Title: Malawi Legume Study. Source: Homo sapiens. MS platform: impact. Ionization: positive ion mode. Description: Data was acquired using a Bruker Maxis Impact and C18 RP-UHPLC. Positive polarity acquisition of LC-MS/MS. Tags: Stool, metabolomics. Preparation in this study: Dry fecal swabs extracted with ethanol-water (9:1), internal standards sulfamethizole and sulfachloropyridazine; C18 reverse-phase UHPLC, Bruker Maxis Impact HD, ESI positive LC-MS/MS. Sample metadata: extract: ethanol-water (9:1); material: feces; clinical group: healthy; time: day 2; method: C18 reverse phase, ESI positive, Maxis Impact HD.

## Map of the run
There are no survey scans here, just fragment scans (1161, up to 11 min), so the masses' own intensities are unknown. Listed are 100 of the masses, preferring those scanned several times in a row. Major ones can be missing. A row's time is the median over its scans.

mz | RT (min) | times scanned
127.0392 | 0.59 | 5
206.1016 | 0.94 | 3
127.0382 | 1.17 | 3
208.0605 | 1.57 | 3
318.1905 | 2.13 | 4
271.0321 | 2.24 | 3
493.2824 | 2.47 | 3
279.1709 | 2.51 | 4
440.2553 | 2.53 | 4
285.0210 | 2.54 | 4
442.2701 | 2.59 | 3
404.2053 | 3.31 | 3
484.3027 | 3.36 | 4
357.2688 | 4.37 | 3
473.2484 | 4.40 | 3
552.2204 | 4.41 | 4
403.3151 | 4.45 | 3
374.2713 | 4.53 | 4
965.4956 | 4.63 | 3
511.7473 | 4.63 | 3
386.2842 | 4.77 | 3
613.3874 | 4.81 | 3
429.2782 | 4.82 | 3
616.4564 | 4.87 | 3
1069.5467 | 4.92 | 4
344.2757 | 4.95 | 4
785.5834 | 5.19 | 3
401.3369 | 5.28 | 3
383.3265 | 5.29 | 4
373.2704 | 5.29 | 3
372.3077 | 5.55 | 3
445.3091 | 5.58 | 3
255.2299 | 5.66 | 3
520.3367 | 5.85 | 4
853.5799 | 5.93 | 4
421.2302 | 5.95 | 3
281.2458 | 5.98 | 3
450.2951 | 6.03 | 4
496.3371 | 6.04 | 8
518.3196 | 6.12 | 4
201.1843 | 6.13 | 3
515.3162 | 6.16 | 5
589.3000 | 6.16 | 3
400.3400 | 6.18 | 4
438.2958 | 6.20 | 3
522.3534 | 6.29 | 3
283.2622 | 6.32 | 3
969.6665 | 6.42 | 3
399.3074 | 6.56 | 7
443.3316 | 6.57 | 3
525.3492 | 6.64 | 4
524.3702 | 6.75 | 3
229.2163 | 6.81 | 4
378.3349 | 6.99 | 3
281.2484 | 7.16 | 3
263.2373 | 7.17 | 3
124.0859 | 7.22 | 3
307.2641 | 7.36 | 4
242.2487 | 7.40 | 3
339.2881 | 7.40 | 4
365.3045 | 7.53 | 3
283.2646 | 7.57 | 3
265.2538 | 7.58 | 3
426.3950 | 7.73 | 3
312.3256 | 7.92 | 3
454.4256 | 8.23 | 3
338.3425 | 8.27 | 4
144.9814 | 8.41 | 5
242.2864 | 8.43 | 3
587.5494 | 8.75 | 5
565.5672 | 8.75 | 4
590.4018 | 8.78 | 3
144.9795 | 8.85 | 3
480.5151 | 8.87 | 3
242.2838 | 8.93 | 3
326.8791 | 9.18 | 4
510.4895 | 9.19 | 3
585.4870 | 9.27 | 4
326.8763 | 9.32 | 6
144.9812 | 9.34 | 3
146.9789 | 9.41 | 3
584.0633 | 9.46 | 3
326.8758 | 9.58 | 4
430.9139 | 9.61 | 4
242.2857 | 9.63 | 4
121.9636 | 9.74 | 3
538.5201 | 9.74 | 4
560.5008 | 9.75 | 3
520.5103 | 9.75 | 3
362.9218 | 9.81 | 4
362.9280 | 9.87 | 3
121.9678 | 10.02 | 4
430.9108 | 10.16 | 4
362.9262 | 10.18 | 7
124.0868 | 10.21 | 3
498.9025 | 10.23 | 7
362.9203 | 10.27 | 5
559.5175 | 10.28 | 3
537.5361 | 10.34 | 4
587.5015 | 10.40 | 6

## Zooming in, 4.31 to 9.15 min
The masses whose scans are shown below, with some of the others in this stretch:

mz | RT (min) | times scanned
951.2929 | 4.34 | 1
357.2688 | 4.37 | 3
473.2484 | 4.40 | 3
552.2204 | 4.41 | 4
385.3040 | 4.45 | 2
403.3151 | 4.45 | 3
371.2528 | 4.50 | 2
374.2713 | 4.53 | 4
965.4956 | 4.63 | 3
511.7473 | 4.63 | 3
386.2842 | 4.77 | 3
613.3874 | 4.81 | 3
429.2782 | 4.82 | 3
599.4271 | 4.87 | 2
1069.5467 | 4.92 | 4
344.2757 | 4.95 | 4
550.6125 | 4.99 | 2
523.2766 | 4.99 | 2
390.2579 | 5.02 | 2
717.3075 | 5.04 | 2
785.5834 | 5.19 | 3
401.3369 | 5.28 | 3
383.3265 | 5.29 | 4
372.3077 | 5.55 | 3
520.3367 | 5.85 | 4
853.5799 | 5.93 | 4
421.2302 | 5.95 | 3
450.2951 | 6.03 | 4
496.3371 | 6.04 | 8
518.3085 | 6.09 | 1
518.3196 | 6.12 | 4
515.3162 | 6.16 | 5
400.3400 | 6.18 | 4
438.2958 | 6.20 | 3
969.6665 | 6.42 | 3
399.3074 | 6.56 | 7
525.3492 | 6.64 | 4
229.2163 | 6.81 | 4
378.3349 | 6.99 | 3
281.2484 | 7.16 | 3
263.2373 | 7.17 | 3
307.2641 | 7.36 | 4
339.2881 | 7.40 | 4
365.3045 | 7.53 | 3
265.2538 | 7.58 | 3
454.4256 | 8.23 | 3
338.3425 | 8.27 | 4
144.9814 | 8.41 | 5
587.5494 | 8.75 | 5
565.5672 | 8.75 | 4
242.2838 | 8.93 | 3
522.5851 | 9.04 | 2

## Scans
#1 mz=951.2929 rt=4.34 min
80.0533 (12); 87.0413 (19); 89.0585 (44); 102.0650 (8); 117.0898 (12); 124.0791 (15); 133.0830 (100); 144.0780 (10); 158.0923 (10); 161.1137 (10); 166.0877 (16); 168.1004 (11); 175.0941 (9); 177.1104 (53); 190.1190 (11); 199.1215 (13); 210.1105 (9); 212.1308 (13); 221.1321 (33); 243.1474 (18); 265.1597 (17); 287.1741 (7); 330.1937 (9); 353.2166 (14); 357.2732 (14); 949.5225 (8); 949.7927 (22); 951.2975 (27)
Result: Small ions: 102.0650 C3H8N3O+, 89.0585 C4H9O2+.

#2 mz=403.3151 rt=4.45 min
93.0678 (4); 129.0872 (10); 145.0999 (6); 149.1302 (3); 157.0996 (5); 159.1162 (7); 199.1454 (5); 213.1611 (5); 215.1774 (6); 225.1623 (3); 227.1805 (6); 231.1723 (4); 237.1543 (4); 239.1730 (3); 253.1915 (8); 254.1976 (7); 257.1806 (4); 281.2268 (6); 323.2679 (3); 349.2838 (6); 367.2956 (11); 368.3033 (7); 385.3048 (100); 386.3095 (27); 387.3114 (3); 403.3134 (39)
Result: Best ion formula, uncertain: C21H43N2O5+. A better scan would help confirm this.
Peak assignments:
145.0999 C11H13+
159.1162 C12H15+
199.1454 C10H19N2O2+
213.1611 C11H21N2O2+ loss of C10H22O3
349.2838 C21H37N2O2+ loss of 3 H2O
367.2956 C21H39N2O3+ loss of 2 H2O
385.3048 C21H41N2O4+ loss of H2O
403.3134 C21H43N2O5+ precursor

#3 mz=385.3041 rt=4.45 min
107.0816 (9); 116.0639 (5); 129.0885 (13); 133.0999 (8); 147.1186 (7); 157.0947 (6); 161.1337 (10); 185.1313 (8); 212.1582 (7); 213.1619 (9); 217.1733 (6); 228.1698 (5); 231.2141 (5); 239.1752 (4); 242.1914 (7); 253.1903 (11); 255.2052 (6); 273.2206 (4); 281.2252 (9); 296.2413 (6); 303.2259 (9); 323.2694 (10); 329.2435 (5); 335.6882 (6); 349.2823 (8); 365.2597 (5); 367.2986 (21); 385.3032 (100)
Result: Losses from the precursor: 2 H2O to 349.2823. Small ions: 161.1337 C12H17+.

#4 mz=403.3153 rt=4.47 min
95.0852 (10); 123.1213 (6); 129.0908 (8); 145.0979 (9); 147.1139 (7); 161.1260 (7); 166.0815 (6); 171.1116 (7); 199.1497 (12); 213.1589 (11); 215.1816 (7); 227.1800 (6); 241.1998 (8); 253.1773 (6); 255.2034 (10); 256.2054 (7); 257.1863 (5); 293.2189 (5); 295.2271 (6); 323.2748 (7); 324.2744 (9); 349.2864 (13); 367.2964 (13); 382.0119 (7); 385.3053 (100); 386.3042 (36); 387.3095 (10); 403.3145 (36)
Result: Best ion formula, uncertain: C21H43N2O5+. A better scan would help confirm this.
Peak assignments:
95.0852 C7H11+
129.0908 C7H13O2+
145.0979 C6H13N2O2+
147.1139 C6H15N2O2+
171.1116 C8H15N2O2+
213.1589 C11H21N2O2+ loss of C10H22O3
253.1773 C10H25N2O5+ loss of C11H18
256.2054 C18H26N+
257.1863 C13H25N2O3+ loss of C8H18O2
295.2271 C18H31O3+
349.2864 C21H37N2O2+ loss of 3 H2O
367.2964 C21H39N2O3+ loss of 2 H2O
385.3053 C21H41N2O4+ loss of H2O
403.3145 C21H43N2O5+ precursor

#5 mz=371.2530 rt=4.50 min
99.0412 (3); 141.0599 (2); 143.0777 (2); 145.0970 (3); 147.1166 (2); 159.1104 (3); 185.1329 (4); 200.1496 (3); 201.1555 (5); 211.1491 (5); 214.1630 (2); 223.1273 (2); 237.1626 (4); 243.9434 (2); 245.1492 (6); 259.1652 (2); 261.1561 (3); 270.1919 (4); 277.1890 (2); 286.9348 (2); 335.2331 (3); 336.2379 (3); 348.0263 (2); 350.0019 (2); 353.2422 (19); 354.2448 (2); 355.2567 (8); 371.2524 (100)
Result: Best ion formula, uncertain: C19H35N2O5+. A better scan would help confirm this.
Peak assignments:
145.0970 C6H13N2O2+
147.1166 C11H15+
185.1329 C14H17+
211.1491 C16H19+
223.1273 C8H19N2O5+ loss of C11H16
237.1626 C18H21+
245.1492 C11H21N2O4+ loss of C8H14O
259.1652 C12H23N2O4+ loss of C7H12O
335.2331 C19H31N2O3+ loss of 2 H2O
353.2422 C19H33N2O4+ loss of H2O
371.2524 C19H35N2O5+ precursor

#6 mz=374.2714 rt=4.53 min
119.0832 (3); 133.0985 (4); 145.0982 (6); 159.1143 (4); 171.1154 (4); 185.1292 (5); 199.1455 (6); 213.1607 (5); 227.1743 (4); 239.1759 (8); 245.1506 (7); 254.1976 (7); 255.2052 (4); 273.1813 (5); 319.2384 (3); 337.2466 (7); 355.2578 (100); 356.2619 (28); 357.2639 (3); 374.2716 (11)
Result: Best ion formula, uncertain: C23H36NO3+. A better scan would help confirm this. Some main peaks are unassigned, so the spectrum may be mixed.

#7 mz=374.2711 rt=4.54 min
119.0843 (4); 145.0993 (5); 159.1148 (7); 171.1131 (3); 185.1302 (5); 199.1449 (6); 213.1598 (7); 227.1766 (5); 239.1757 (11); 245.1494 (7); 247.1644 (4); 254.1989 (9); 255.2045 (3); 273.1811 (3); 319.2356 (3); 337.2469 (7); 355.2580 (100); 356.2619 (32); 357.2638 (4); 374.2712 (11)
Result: Best ion formula, uncertain: C23H36NO3+. A better scan would help confirm this. Some main peaks are unassigned, so the spectrum may be mixed.

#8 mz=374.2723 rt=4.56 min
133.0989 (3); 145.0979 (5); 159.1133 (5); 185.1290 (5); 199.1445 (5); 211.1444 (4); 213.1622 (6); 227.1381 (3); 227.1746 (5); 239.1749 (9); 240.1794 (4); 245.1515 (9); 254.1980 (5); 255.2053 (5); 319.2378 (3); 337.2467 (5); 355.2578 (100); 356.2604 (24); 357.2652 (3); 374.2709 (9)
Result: Best ion formula, uncertain: C23H36NO3+. A better scan would help confirm this. Some main peaks are unassigned, so the spectrum may be mixed.

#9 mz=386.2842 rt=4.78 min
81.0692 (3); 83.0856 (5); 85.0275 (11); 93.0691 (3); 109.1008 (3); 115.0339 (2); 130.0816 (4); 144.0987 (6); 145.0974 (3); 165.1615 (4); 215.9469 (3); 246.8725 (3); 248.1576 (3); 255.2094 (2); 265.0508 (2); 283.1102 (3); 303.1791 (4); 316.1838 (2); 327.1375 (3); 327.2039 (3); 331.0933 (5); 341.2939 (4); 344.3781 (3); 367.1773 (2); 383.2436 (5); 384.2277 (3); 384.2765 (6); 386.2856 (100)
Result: Small ions: 109.1008 C8H13+, 83.0856 C6H11+.

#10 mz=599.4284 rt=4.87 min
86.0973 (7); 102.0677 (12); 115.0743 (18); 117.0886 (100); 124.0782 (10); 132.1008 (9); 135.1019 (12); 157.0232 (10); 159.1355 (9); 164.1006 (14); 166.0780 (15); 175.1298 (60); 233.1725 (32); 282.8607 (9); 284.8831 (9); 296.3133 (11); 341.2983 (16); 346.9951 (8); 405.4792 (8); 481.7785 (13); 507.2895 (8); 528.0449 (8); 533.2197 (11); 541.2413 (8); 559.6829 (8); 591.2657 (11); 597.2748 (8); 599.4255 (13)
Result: Small ions: 135.1019 C6H15O3+, 86.0973 C5H12N+.

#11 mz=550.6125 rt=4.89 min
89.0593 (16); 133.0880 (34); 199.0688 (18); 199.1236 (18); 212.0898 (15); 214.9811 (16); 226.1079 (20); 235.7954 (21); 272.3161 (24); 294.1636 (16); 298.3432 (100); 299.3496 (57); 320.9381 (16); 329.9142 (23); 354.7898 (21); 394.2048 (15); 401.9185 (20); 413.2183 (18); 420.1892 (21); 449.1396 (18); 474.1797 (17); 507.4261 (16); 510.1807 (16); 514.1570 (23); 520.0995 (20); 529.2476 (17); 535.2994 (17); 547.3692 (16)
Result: Small ions: 89.0593 C4H9O2+.

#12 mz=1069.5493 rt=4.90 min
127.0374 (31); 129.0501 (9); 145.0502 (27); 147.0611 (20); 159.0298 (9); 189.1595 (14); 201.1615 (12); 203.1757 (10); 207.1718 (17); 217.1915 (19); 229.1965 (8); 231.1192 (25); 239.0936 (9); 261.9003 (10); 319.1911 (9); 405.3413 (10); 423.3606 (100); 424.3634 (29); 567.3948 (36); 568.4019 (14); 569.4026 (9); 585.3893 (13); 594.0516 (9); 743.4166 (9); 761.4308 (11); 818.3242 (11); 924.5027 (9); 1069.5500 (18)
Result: The ion is C54H85O21+. A better scan would help confirm this. Some main peaks are unassigned, so the spectrum may be mixed.

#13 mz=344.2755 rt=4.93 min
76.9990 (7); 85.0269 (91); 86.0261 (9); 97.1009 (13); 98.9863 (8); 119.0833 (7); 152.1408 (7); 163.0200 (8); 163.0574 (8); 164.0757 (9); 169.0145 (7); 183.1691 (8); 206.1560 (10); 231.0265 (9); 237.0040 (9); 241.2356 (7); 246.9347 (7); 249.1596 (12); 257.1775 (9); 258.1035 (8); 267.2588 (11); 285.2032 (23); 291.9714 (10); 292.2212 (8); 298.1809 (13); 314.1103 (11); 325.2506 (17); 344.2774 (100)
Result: Losses from the precursor: C3H9N to 285.2032. Small ions: 97.1009 C7H13+.

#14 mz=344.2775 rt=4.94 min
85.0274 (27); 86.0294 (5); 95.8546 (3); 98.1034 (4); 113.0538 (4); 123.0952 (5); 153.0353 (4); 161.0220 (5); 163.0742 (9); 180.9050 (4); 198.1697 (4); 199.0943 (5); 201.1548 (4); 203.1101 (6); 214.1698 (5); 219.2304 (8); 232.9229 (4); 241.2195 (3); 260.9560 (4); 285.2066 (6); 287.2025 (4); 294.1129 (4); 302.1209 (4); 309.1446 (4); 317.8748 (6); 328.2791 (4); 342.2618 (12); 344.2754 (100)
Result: Tentative formulas, best first: C19H38NO4+ 0.14.

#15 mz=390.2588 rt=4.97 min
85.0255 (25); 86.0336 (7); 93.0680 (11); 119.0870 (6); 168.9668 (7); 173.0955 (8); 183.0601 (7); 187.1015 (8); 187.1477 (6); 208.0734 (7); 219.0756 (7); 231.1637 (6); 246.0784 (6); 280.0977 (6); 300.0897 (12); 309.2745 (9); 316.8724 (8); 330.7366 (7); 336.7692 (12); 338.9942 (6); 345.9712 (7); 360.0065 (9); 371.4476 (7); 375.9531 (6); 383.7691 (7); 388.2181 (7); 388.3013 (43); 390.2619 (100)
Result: Best ion formula, uncertain: C21H37NNaO4+. Another ion of the same compound would help confirm this.

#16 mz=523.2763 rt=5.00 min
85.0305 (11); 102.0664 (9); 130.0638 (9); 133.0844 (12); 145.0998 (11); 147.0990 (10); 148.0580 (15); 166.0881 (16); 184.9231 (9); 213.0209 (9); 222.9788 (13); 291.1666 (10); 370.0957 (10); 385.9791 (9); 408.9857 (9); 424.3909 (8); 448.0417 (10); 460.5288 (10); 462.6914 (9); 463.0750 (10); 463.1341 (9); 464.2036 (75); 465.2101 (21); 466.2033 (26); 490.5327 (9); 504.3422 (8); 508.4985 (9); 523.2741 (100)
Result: Losses from the precursor: C3H9N to 464.2036.

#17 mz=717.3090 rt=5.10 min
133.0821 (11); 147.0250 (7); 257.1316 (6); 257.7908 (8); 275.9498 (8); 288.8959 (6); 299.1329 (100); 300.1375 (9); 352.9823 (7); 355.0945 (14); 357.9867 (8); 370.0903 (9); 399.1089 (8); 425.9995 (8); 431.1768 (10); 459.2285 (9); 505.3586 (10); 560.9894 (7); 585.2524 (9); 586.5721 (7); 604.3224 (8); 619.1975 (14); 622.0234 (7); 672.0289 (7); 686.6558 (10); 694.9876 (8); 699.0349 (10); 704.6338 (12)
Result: Best ion formula, uncertain: C38H45N4O10+. A better scan would help confirm this.
Peak assignments:
257.1316 C20H17+
Chance of each structure for C38H44N4O10 [M+H]+:
C=CC1=C(C)C(=Cc2[nH]c(Cc3[nH]c(C=C4NC(=O)C(C)=C4C=C)c(C)c3CCC(=O)O)c(CCC(=O)OC3OCC(O)C(O)C3O)c2C)NC1=O (0.25)
not listed (0.75)

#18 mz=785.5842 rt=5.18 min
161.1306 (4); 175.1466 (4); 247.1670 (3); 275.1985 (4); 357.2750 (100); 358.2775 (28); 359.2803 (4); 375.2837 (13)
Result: Best ion formula, uncertain: C48H79O8+. What was isolated is the M+2 isotope of that ion.

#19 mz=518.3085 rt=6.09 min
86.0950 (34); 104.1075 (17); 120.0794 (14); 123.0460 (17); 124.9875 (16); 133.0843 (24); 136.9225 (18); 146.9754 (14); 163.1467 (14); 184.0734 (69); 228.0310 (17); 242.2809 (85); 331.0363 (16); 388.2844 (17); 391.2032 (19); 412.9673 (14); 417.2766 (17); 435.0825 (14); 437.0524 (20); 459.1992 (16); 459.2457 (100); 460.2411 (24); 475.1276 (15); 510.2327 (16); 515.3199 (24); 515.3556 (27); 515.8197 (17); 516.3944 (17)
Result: Small ions: 104.1075 C5H14NO+.

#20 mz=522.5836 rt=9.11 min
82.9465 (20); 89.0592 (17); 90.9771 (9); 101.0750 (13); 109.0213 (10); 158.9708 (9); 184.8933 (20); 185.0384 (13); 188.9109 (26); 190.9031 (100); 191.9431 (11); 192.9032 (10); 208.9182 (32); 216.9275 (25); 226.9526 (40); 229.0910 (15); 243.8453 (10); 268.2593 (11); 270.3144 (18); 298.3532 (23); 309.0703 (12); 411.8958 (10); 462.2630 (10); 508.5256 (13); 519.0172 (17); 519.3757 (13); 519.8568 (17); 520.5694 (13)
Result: Small ions: 89.0592 C4H9O2+.

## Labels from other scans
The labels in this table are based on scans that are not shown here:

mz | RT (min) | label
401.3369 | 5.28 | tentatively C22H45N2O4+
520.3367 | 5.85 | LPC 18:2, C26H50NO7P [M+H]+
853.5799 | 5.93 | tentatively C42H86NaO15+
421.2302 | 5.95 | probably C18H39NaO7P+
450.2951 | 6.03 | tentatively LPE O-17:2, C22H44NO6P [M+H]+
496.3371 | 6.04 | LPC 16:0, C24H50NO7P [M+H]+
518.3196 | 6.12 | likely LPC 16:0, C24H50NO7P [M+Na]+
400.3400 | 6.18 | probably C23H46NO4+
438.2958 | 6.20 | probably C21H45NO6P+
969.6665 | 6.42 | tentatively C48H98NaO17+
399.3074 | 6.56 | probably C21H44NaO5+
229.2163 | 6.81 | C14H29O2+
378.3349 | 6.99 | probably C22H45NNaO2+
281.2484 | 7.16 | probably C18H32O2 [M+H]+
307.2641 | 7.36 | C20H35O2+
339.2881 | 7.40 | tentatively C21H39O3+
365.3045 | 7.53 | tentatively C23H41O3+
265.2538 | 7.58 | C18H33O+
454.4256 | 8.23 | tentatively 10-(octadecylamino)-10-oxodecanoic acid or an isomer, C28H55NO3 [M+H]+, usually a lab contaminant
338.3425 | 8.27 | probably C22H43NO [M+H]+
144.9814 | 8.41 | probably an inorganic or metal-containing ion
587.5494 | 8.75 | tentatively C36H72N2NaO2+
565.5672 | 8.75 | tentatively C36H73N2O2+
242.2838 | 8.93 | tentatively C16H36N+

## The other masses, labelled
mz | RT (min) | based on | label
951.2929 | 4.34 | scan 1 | no label
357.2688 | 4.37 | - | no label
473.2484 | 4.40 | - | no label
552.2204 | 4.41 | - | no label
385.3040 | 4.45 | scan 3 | no label
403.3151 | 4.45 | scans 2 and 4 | tentatively C21H43N2O5+
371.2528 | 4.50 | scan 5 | tentatively C19H35N2O5+
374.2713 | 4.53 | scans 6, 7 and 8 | tentatively C23H36NO3+ (the spectrum may be mixed)
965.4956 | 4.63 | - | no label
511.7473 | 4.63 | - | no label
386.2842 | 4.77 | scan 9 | no label
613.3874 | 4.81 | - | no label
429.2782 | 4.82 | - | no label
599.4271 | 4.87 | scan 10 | no label
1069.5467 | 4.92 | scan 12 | probably C54H85O21+ (the spectrum may be mixed)
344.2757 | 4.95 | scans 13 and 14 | no label
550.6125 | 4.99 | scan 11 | no label
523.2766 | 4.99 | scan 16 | no label
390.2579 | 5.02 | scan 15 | tentatively C21H37NNaO4+
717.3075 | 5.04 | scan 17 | tentatively C38H45N4O10+
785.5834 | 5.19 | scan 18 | perhaps an isotope peak of C48H79O8+
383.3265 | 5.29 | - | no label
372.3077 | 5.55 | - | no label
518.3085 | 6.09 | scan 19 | no label
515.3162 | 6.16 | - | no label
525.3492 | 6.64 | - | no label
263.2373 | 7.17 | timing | probably [M+H-H2O]+ of the molecule that gives 281.2484 (C18H32O2)
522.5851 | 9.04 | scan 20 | no label

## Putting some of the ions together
- At 7.16 min, 2 masses probably come from one molecule, C18H32O2: 281.2484 [M+H]+ and 263.2373 [M+H-H2O]+.